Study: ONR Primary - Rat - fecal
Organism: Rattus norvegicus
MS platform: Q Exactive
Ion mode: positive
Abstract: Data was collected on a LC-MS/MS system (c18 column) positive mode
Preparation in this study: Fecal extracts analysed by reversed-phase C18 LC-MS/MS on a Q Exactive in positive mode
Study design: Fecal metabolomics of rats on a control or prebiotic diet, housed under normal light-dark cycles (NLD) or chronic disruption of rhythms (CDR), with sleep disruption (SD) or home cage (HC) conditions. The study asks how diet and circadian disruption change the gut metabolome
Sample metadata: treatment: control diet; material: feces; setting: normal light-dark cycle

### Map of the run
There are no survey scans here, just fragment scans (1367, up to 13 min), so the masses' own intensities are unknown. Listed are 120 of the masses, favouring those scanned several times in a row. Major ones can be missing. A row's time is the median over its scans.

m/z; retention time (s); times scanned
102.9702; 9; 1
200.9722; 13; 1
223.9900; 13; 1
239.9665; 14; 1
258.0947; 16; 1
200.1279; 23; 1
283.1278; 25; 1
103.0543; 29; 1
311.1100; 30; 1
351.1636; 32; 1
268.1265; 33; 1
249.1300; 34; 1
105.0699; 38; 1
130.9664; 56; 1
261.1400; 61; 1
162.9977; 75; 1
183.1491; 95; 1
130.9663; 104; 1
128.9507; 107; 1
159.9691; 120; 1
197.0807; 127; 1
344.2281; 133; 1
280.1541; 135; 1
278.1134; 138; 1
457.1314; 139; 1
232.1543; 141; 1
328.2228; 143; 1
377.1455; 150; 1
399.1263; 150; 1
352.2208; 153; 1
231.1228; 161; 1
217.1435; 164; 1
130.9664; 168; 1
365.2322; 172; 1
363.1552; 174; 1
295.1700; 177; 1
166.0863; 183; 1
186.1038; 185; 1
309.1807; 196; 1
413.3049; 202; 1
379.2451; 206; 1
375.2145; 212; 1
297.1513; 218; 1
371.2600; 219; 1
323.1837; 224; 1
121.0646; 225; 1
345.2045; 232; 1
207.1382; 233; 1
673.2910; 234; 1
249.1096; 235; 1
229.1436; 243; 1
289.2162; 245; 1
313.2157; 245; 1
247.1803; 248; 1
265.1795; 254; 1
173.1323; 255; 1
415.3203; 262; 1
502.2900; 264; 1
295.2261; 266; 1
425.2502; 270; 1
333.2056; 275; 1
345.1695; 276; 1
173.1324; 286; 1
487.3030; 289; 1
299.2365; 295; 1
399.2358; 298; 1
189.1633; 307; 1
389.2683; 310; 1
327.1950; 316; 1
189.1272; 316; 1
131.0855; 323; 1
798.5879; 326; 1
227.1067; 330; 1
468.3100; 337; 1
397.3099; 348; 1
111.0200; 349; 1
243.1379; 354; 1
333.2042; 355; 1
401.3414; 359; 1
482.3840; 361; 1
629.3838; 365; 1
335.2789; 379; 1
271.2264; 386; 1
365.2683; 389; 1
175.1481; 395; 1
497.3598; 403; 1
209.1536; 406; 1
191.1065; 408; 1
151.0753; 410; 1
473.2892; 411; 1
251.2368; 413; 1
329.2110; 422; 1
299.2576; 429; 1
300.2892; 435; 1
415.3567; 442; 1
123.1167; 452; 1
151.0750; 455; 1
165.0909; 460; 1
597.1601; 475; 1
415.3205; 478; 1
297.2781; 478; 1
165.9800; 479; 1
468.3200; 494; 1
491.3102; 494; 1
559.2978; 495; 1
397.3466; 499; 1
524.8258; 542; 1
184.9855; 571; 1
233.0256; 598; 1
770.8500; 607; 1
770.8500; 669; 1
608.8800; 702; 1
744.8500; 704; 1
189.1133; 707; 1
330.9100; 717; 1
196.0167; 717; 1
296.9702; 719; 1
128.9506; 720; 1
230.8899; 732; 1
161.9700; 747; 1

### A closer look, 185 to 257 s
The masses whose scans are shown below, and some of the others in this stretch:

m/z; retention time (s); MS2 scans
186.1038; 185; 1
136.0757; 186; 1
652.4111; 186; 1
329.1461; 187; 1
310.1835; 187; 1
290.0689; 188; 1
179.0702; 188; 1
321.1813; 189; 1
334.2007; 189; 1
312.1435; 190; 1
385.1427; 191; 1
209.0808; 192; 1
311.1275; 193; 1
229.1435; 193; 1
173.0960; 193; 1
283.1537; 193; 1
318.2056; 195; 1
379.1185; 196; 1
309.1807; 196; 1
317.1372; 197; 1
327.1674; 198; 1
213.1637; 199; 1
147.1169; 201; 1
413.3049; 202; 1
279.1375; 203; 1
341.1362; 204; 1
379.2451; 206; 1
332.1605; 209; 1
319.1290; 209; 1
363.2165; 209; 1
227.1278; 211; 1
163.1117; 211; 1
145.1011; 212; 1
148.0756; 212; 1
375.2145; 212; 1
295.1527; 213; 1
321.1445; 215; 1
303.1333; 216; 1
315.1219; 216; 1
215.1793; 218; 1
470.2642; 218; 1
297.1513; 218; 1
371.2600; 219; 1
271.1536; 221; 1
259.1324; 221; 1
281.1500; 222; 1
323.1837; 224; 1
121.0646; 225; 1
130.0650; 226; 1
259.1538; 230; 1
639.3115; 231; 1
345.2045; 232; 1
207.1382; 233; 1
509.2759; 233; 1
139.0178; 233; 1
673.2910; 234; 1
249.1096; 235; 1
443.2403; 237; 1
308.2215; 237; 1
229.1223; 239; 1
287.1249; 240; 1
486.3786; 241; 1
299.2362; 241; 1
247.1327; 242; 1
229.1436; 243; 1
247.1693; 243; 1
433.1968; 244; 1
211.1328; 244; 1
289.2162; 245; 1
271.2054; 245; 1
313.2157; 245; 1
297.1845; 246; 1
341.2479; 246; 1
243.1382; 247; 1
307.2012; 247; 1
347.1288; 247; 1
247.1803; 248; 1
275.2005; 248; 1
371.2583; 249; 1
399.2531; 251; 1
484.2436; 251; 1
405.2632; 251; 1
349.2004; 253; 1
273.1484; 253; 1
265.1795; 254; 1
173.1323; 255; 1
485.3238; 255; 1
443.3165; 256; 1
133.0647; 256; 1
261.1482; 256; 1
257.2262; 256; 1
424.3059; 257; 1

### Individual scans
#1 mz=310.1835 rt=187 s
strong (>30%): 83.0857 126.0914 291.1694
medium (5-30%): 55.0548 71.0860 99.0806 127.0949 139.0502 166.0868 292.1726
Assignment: Mass differences fit H2O to 292.1726. By mass alone: 166.0868 C9H12NO2+, 126.0914 C7H12NO+, 99.0806 C6H11O+, 83.0857 C6H11+, 71.0860 C5H11+, 55.0548 C4H7+.

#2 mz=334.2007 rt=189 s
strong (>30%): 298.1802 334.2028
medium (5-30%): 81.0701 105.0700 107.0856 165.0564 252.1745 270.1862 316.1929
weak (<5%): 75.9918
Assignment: C19H28NO4+; most likely C19H27NO4 as [M+H]+. No structure assigned.
Peaks: 334.2028 = C19H28NO4+ precursor; 298.1802 = C19H24NO2+ (loss of 2 H2O); 270.1862 = C18H24NO+ (loss of CH2O2 + H2O); 252.1745 = C18H22N+; 107.0856 = C8H11+; 105.0700 = C8H9+; 81.0701 = C6H9+
Possible structures for C19H27NO4 [M+H]+ (probability): Drotebanol, COc1ccc2c(c1OC)C13CCN(C)C(C2)C1(O)CCC(O)C3, p=0.31; other, p=0.69

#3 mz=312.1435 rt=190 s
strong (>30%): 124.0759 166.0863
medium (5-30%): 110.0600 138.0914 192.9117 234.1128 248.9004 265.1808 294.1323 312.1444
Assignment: C15H22NO6+; most likely C15H21NO6 as [M+H]+. No structure assigned.
Peaks: 312.1444 = C15H22NO6+ precursor; 234.1128 = C13H16NO3+ (loss of C2H6O3); 166.0863 = C9H12NO2+; 138.0914 = C8H12NO+; 124.0759 = C7H10NO+; 110.0600 = C6H8NO+

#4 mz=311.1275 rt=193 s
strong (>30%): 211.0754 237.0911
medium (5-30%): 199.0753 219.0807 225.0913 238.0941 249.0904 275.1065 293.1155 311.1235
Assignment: Ion formula C19H19O4+; adduct and structure open.
Peaks: 275.1065 = C19H15O2+ (loss of 2 H2O); 249.0904 = C17H13O2+ (loss of C2H6O2); 237.0911 = C16H13O2+ (loss of C3H6O2); 225.0913 = C15H13O2+ (loss of C4H6O2); 219.0807 = C16H11O+ (loss of C3H8O3); 211.0754 = C14H11O2+; 199.0753 = C13H11O2+

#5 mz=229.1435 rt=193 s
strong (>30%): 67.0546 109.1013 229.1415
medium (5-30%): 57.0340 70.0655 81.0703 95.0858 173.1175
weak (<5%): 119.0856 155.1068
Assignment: Formula C12H20O4 ([M+H]+), rings plus double bonds: 3. No structure assigned.
Peaks: 229.1415 = C12H21O4+ precursor; 173.1175 = C9H17O3+ (loss of C3H4O); 155.1068 = C9H15O2+ (loss of C3H6O2); 119.0856 = C9H11+; 109.1013 = C8H13+; 95.0858 = C7H11+; 81.0703 = C6H9+; 67.0546 = C5H7+; 57.0340 = C3H5O+

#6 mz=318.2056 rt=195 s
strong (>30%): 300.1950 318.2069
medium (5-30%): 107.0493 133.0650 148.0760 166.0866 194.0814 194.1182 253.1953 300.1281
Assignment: Ion formula C19H28NO3+; adduct and structure open.
Peaks: 318.2069 = C19H28NO3+ precursor; 300.1950 = C19H26NO2+ (loss of H2O); 194.1182 = C11H16NO2+; 194.0814 = C10H12NO3+; 166.0866 = C9H12NO2+; 148.0760 = C9H10NO+; 133.0650 = C9H9O+; 107.0493 = C7H7O+

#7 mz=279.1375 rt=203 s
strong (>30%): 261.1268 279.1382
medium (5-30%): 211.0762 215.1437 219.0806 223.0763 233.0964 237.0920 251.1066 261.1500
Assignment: Ion formula C19H19O2+; adduct and structure open.
Peaks: 279.1382 = C19H19O2+ precursor; 261.1268 = C19H17O+ (loss of H2O); 251.1066 = C17H15O2+ (loss of C2H4); 237.0920 = C16H13O2+ (loss of C3H6); 233.0964 = C17H13O+ (loss of C2H6O); 223.0763 = C15H11O2+ (loss of C4H8); 219.0806 = C16H11O+ (loss of C3H8O); 211.0762 = C14H11O2+ (loss of C5H8)

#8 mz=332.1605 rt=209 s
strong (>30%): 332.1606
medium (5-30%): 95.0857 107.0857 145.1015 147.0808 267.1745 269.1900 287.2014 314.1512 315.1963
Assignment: Ion formula probably C17H22N3O4+. The call may need more than this one scan.
Peaks: 332.1606 = C17H22N3O4+ precursor; 314.1512 = C17H20N3O3+ (loss of H2O); 147.0808 = C10H11O+; 145.1015 = C11H13+; 107.0857 = C8H11+; 95.0857 = C7H11+
Possible structures for C17H18N2O4 [M+NH4]+ (probability): DMCM, CCc1c(C(=O)OC)ncc2[nH]c3cc(OC)c(OC)cc3c12, p=0.10; other, p=0.90

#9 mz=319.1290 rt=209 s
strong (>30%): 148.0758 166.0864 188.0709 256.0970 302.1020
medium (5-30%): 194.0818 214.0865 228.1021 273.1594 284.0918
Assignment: Ion formula C16H19N2O5+; adduct and structure open.
Peaks: 302.1020 = C16H16NO5+ (loss of NH3); 284.0918 = C16H14NO4+ (loss of H2O + NH3); 256.0970 = C15H14NO3+ (loss of CH5NO2); 228.1021 = C14H14NO2+ (loss of C2H5NO3); 214.0865 = C13H12NO2+; 194.0818 = C10H12NO3+; 188.0709 = C11H10NO2+; 166.0864 = C9H12NO2+; 148.0758 = C9H10NO+

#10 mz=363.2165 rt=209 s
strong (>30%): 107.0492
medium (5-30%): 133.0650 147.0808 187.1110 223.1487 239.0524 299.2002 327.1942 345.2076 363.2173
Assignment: C21H31O5+; most likely C21H30O5 as [M+H]+. No structure assigned.
Peaks: 363.2173 = C21H31O5+ precursor; 345.2076 = C21H29O4+ (loss of H2O); 299.2002 = C20H27O2+ (loss of CH2O2 + H2O); 187.1110 = C13H15O+; 147.0808 = C10H11O+; 133.0650 = C9H9O+; 107.0492 = C7H7O+
Possible structures for C21H30O5 [M+H]+ (probability): CC1(CCCCCCCc2ccc(O)cc2)CC2(C)OC(=O)CC2OO1 (in silico), p=0.07; CC1=C(O)OOC(C)(CCCC(C)CCCCc2ccc(O)cc2)C1=O (in silico), p=0.03; other, p=0.90

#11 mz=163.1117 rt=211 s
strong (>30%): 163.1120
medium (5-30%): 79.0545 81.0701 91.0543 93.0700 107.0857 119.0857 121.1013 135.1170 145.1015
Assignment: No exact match. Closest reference: Dihydrojasmonic Acid, CCCCCC1C(=O)CCC1CC(=O)O ([M+H-2H2O]+ 177.1274), shifted by -14.0157 (-CH2). 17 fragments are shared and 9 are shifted. That gives C11H15O+. Treat the relationship as a lead only.
Peaks: 163.1120 = C11H15O+ precursor; 145.1015 = C11H13+ (loss of H2O); 135.1170 = C10H15+ (loss of CO); 121.1013 = C9H13+ (loss of C2H2O); 119.0857 = C9H11+ (loss of C2H4O); 107.0857 = C8H11+ (loss of C3H4O); 93.0700 = C7H9+ (loss of C4H6O); 91.0543 = C7H7+ (loss of C4H8O); 81.0701 = C6H9+ (loss of C5H6O); 79.0545 = C6H7+ (loss of C5H8O)

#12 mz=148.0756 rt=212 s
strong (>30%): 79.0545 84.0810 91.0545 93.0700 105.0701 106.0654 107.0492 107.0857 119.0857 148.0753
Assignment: Ion formula C9H10NO+; adduct and structure open.
Peaks: 148.0753 = C9H10NO+ precursor; 107.0492 = C7H7O+ (loss of C2H3N); 106.0654 = C7H8N+ (loss of C2H2O); 105.0701 = C8H9+ (loss of HNCO); 93.0700 = C7H9+ (loss of C2HNO); 91.0545 = C7H7+ (loss of C2H3NO); 79.0545 = C6H7+ (loss of C3H3NO)

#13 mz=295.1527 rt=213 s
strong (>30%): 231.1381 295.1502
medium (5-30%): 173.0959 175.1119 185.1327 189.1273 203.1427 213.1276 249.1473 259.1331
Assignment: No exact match. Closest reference: 8-hydroxy-4-(propan-2-ylidene)-10-oxatricyclo[7.2.1.01,5]dodecane-8-carboxylic acid, CC(C)=C1CCC23COC(C2)C(O)(C(=O)O)CCC13 ([M+H]+ 267.1591), shifted by +27.9949 (+CO). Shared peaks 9, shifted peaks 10. Ion C16H23O5+, neutral C16H22O5. The scaffold is a hypothesis.
Peaks: 259.1331 = C16H19O3+ (loss of 2 H2O); 231.1381 = C15H19O2+ (loss of CH2O2 + H2O); 213.1276 = C15H17O+; 203.1427 = C14H19O+ (loss of C2H4O4); 189.1273 = C13H17O+; 185.1327 = C14H17+; 175.1119 = C12H15O+; 173.0959 = C12H13O+

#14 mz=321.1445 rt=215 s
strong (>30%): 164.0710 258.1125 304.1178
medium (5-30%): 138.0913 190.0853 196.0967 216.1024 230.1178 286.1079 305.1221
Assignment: Ion formula C16H21N2O5+; adduct and structure open.
Peaks: 304.1178 = C16H18NO5+ (loss of NH3); 286.1079 = C16H16NO4+ (loss of H2O + NH3); 258.1125 = C15H16NO3+ (loss of CH5NO2); 230.1178 = C14H16NO2+ (loss of C2H5NO3); 216.1024 = C13H14NO2+; 196.0967 = C10H14NO3+; 164.0710 = C9H10NO2+; 138.0913 = C8H12NO+

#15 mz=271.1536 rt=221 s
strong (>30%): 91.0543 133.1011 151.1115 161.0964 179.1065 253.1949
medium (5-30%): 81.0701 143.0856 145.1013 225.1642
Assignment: Ion formula C14H23O5+; adduct and structure open.
Peaks: 179.1065 = C11H15O2+ (loss of C3H8O3); 161.0964 = C11H13O+; 151.1115 = C10H15O+; 145.1013 = C11H13+; 143.0856 = C11H11+; 133.1011 = C10H13+; 91.0543 = C7H7+; 81.0701 = C6H9+

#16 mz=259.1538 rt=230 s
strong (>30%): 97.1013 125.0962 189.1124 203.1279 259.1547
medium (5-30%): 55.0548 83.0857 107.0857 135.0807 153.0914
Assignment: C13H23O5+; most likely C13H22O5 as [M+H]+. No structure assigned. Likely class: Fatty Acyls.
Peaks: 259.1547 = C13H23O5+ precursor; 203.1279 = C10H19O4+ (loss of C3H4O); 189.1124 = C9H17O4+ (loss of C4H6O); 153.0914 = C9H13O2+; 135.0807 = C9H11O+; 125.0962 = C8H13O+; 107.0857 = C8H11+; 97.1013 = C7H13+; 83.0857 = C6H11+; 55.0548 = C4H7+
Possible structures for C13H22O5 [M+H]+ (probability): COC(=O)CCCCCCCC(=O)OCC1CO1 (in silico), p=0.05; 9-[(3-methyloxiran-2-yl)methoxy]-9-oxononanoic acid, CC1OC1COC(=O)CCCCCCCC(=O)O, p=0.04; 10-(oxiran-2-ylmethoxy)-10-oxodecanoic acid, O=C(O)CCCCCCCCC(=O)OCC1CO1, p=0.03; other, p=0.88

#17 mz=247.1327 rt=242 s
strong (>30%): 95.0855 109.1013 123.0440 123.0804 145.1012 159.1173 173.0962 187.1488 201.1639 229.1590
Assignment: C15H19O3+; most likely C15H18O3 as [M+H]+. No structure assigned.
Peaks: 173.0962 = C12H13O+ (loss of C3H6O2); 159.1173 = C12H15+ (loss of C3H4O3); 145.1012 = C11H13+; 123.0804 = C8H11O+; 123.0440 = C7H7O2+; 109.1013 = C8H13+; 95.0855 = C7H11+
Possible structures for C15H18O3 [M+H]+ (probability): Leucodin, CC1=CC(=O)C2=C(C)CCC3C(C)C(=O)OC3C12, p=0.15; other, p=0.85

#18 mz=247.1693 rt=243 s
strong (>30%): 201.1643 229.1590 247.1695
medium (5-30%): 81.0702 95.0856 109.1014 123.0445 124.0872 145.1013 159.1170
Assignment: Ion formula C16H23O2+; adduct and structure open.
Peaks: 247.1695 = C16H23O2+ precursor; 229.1590 = C16H21O+ (loss of H2O); 201.1643 = C15H21+ (loss of CH2O2); 159.1170 = C12H15+ (loss of C4H8O2); 145.1013 = C11H13+; 123.0445 = C7H7O2+; 109.1014 = C8H13+; 95.0856 = C7H11+; 81.0702 = C6H9+

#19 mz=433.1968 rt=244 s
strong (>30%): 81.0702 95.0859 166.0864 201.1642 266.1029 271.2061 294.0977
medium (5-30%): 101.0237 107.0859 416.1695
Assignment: Ion formula C22H29N2O7+; adduct and structure open.
Peaks: 416.1695 = C22H26NO7+ (loss of NH3); 294.0977 = C14H16NO6+; 271.2061 = C19H27O+; 266.1029 = C13H16NO5+; 201.1642 = C15H21+; 166.0864 = C9H12NO2+; 107.0859 = C8H11+; 101.0237 = C4H5O3+; 95.0859 = C7H11+; 81.0702 = C6H9+

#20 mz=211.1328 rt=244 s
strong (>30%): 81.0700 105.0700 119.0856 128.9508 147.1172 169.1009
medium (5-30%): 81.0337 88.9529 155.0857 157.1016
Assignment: C12H19O3+; most likely C12H18O3 as [M+H]+. No structure assigned.
Peaks: 157.1016 = C12H13+ (loss of 3 H2O); 147.1172 = C11H15+ (loss of CH2O2 + H2O); 119.0856 = C9H11+ (loss of C3H8O3); 105.0700 = C8H9+; 81.0700 = C6H9+; 81.0337 = C5H5O+

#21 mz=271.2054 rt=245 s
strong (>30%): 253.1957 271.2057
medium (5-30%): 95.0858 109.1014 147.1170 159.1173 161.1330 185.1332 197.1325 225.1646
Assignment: Ion formula C19H27O+; adduct and structure open. Likely class: Steroids and steroid derivatives.
Peaks: 271.2057 = C19H27O+ precursor; 253.1957 = C19H25+ (loss of H2O); 225.1646 = C17H21+ (loss of C2H6O); 197.1325 = C15H17+ (loss of C4H10O); 185.1332 = C14H17+ (loss of C5H10O); 161.1330 = C12H17+; 159.1173 = C12H15+; 147.1170 = C11H15+; 109.1014 = C8H13+; 95.0858 = C7H11+

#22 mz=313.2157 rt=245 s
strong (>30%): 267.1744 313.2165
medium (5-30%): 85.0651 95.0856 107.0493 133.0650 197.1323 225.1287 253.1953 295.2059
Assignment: Ion formula C21H29O2+; adduct and structure open.
Peaks: 313.2165 = C21H29O2+ precursor; 295.2059 = C21H27O+ (loss of H2O); 267.1744 = C19H23O+ (loss of C2H6O); 253.1953 = C19H25+ (loss of C2H4O2); 197.1323 = C15H17+; 133.0650 = C9H9O+; 107.0493 = C7H7O+; 95.0856 = C7H11+; 85.0651 = C5H9O+

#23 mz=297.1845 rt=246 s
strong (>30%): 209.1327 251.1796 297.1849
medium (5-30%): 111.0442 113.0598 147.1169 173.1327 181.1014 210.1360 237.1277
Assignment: C20H25O2+; most likely C20H24O2 as [M+H]+. No structure assigned.
Peaks: 297.1849 = C20H25O2+ precursor; 251.1796 = C19H23+ (loss of CH2O2); 237.1277 = C17H17O+ (loss of C3H8O); 209.1327 = C16H17+ (loss of C4H8O2); 181.1014 = C14H13+; 173.1327 = C13H17+; 147.1169 = C11H15+; 113.0598 = C6H9O2+; 111.0442 = C6H7O2+
Possible structures for C20H24O2 [M+H]+ (probability): CC(C)c1ccc2c(c1)CCC1C3=C(CCC21C)C(=O)OC3, p=0.44; other, p=0.56

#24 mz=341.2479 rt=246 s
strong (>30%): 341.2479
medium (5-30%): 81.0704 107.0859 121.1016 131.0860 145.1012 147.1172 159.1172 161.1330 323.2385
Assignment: Ion formula C23H33O2+; adduct and structure open. Likely class: Steroids and steroid derivatives.
Peaks: 341.2479 = C23H33O2+ precursor; 323.2385 = C23H31O+ (loss of H2O); 161.1330 = C12H17+; 159.1172 = C12H15+; 147.1172 = C11H15+; 145.1012 = C11H13+; 131.0860 = C10H11+; 121.1016 = C9H13+; 107.0859 = C8H11+; 81.0704 = C6H9+

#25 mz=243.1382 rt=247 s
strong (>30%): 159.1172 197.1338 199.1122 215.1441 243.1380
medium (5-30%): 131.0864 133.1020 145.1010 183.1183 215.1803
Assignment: Ion formula C16H19O2+; adduct and structure open.
Peaks: 243.1380 = C16H19O2+ precursor; 215.1441 = C15H19O+ (loss of CO); 199.1122 = C14H15O+ (loss of C2H4O); 159.1172 = C12H15+ (loss of C4H4O2); 145.1010 = C11H13+ (loss of C5H6O2); 133.1020 = C10H13+; 131.0864 = C10H11+

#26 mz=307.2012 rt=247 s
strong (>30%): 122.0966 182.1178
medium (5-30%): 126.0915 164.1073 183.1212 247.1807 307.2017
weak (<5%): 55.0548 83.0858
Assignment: Ion formula probably C17H27N2O3+.
Peaks: 307.2017 = C17H27N2O3+ precursor; 247.1807 = C15H23N2O+ (loss of C2H4O2); 182.1178 = C10H16NO2+; 164.1073 = C10H14NO+; 126.0915 = C7H12NO+; 122.0966 = C8H12N+; 83.0858 = C6H11+

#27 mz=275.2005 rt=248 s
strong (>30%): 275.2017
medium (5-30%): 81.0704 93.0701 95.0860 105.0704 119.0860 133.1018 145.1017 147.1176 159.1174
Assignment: Ion formula C18H27O2+; adduct and structure open. Likely class: Fatty Acyls.
Peaks: 275.2017 = C18H27O2+ precursor; 159.1174 = C12H15+; 147.1176 = C11H15+; 145.1017 = C11H13+; 133.1018 = C10H13+; 119.0860 = C9H11+; 105.0704 = C8H9+; 95.0860 = C7H11+; 93.0701 = C7H9+; 81.0704 = C6H9+

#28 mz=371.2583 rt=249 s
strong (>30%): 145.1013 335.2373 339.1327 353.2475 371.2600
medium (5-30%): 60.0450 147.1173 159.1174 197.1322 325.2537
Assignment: Ion formula C24H35O3+; adduct and structure open. Likely class: Steroids and steroid derivatives.
Peaks: 371.2600 = C24H35O3+ precursor; 353.2475 = C24H33O2+ (loss of H2O); 335.2373 = C24H31O+ (loss of 2 H2O); 325.2537 = C23H33O+ (loss of CH2O2); 197.1322 = C15H17+; 159.1174 = C12H15+; 147.1173 = C11H15+; 145.1013 = C11H13+

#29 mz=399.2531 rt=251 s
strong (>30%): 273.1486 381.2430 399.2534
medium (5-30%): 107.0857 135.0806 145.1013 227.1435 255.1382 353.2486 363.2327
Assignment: Ion formula C25H35O4+; adduct and structure open.
Peaks: 399.2534 = C25H35O4+ precursor; 381.2430 = C25H33O3+ (loss of H2O); 363.2327 = C25H31O2+ (loss of 2 H2O); 353.2486 = C24H33O2+ (loss of CH2O2); 273.1486 = C17H21O3+; 255.1382 = C17H19O2+; 227.1435 = C16H19O+; 145.1013 = C11H13+; 135.0806 = C9H11O+; 107.0857 = C8H11+

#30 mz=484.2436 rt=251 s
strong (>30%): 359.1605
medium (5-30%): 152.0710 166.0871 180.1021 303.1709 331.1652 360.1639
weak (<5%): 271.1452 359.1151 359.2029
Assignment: C26H34N3O6+; most likely C26H33N3O6 as [M+H]+. No structure assigned. Likely class: Tetrapyrroles and derivatives.
Peaks: 359.1605 = C19H23N2O5+; 331.1652 = C18H23N2O4+; 303.1709 = C17H23N2O3+; 180.1021 = C10H14NO2+; 166.0871 = C9H12NO2+; 152.0710 = C8H10NO2+

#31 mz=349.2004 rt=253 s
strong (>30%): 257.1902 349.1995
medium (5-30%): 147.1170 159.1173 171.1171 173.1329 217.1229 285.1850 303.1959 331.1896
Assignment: C20H29O5+; most likely C20H28O5 as [M+H]+. No structure assigned.
Peaks: 349.1995 = C20H29O5+ precursor; 331.1896 = C20H27O4+ (loss of H2O); 303.1959 = C19H27O3+ (loss of CH2O2); 285.1850 = C19H25O2+ (loss of CH2O2 + H2O); 257.1902 = C18H25O+ (loss of C2H4O4); 217.1229 = C14H17O2+; 173.1329 = C13H17+; 171.1171 = C13H15+; 159.1173 = C12H15+; 147.1170 = C11H15+
Possible structures for C20H28O5 [M+H]+ (probability): Gibberellin A53, C=C1CC23CC1(O)CCC2C1(C)CCCC(C)(C(=O)O)C1C3C(=O)O, p=0.18; C=C1CC23CC1CCC2C1(CO)CCCC(C)(C(=O)O)C1C3C(=O)O, p=0.09; C=C1CC23CCC1(O)CC2C1(C)CCCC(C)(C(=O)O)C1C3C(=O)O, p=0.04; Gibberellin A14, C=C1CC23CC1CCC2C1(C)CCC(O)C(C)(C(=O)O)C1C3C(=O)O, p=0.04; C=C1CC23CC1CCC2C1(C)CCCC(C)(C(=O)O)C1(O)C3C(=O)O, p=0.04; other, p=0.61

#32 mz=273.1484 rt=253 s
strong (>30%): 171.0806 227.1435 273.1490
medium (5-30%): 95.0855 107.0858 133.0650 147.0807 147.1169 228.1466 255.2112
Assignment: Ion formula C17H21O3+; adduct and structure open.
Peaks: 273.1490 = C17H21O3+ precursor; 227.1435 = C16H19O+ (loss of CH2O2); 171.0806 = C12H11O+; 147.1169 = C11H15+; 147.0807 = C10H11O+; 133.0650 = C9H9O+; 107.0858 = C8H11+; 95.0855 = C7H11+

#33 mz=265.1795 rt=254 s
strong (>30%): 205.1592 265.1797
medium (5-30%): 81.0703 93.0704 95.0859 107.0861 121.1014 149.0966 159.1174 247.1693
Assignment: Ion formula C16H25O3+; adduct and structure open.
Peaks: 265.1797 = C16H25O3+ precursor; 247.1693 = C16H23O2+ (loss of H2O); 205.1592 = C14H21O+ (loss of C2H4O2); 159.1174 = C12H15+; 149.0966 = C10H13O+; 121.1014 = C9H13+; 107.0861 = C8H11+; 95.0859 = C7H11+; 93.0704 = C7H9+; 81.0703 = C6H9+

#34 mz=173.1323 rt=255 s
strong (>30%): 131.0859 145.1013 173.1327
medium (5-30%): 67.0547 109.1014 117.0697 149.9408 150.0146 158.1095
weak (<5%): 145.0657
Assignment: Ion formula C13H17+; adduct and structure open.
Peaks: 173.1327 = C13H17+ precursor; 158.1095 = C12H14+•; 145.1013 = C11H13+ (loss of C2H4); 131.0859 = C10H11+ (loss of C3H6); 117.0697 = C9H9+ (loss of C4H8); 109.1014 = C8H13+ (loss of C5H4); 67.0547 = C5H7+

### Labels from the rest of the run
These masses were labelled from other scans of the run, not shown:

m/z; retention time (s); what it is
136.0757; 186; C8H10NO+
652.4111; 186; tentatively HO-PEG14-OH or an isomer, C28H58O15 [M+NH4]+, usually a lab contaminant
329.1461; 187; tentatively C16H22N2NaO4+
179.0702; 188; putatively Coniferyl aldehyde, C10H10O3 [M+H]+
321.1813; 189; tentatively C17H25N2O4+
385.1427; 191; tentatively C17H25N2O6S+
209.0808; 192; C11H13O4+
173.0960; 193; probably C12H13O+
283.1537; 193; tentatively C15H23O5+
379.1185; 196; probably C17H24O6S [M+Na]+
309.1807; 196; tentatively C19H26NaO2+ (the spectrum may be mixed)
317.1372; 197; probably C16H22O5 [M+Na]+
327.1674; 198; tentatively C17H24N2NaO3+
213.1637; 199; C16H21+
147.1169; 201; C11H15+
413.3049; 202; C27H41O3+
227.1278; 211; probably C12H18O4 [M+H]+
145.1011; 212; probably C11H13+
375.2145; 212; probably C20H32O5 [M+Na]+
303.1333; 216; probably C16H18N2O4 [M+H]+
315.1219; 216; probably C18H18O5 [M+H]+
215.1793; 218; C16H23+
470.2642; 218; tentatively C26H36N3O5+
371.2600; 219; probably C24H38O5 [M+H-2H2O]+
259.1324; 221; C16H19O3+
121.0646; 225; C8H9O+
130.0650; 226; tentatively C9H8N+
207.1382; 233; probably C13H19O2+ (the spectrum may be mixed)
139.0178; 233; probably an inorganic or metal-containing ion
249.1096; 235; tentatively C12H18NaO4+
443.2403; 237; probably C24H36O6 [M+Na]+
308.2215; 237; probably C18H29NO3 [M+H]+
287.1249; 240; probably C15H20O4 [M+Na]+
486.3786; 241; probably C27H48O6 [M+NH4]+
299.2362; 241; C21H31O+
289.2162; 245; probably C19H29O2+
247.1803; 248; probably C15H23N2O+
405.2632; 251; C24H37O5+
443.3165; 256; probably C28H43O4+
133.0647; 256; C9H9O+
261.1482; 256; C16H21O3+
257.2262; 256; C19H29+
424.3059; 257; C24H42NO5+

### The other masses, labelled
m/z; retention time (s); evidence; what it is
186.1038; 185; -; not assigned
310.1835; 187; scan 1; not assigned
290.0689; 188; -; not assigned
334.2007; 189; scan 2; probably C19H27NO4 [M+H]+
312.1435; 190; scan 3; probably C15H21NO6 [M+H]+
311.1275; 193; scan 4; C19H19O4+
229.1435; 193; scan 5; probably C12H20O4 [M+H]+
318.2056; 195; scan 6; C19H28NO3+
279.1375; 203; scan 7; C19H19O2+
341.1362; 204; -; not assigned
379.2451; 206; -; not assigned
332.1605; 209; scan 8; tentatively C17H22N3O4+
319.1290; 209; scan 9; C16H19N2O5+
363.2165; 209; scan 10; probably C21H30O5 [M+H]+
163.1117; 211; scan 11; C11H15O+
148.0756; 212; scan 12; C9H10NO+
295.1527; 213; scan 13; probably C16H22O5 [M+H]+
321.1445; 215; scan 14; C16H21N2O5+
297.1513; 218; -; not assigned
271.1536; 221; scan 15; C14H23O5+
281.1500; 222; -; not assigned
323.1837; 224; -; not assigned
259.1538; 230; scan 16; probably C13H22O5 [M+H]+
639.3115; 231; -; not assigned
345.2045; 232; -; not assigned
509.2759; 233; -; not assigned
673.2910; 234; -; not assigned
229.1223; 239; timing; probably [M+H-H2O]+ of the molecule that gives 247.1327 (C15H18O3)
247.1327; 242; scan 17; probably C15H18O3 [M+H]+
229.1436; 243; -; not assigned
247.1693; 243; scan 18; C16H23O2+
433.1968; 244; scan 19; C22H29N2O7+
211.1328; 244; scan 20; probably C12H18O3 [M+H]+
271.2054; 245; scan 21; C19H27O+
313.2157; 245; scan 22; C21H29O2+
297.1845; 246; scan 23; probably C20H24O2 [M+H]+
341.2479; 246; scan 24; C23H33O2+
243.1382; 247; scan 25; C16H19O2+
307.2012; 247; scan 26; tentatively C17H27N2O3+
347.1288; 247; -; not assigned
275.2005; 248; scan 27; C18H27O2+
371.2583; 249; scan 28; C24H35O3+
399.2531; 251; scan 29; C25H35O4+
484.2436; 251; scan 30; probably C26H33N3O6 [M+H]+
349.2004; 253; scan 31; probably C20H28O5 [M+H]+
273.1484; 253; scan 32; C17H21O3+
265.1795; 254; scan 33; C16H25O3+
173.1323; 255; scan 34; C13H17+
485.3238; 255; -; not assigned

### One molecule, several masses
- At 242 s, 2 masses probably come from one molecule, C15H18O3: 247.1327 [M+H]+ and 229.1223 [M+H-H2O]+.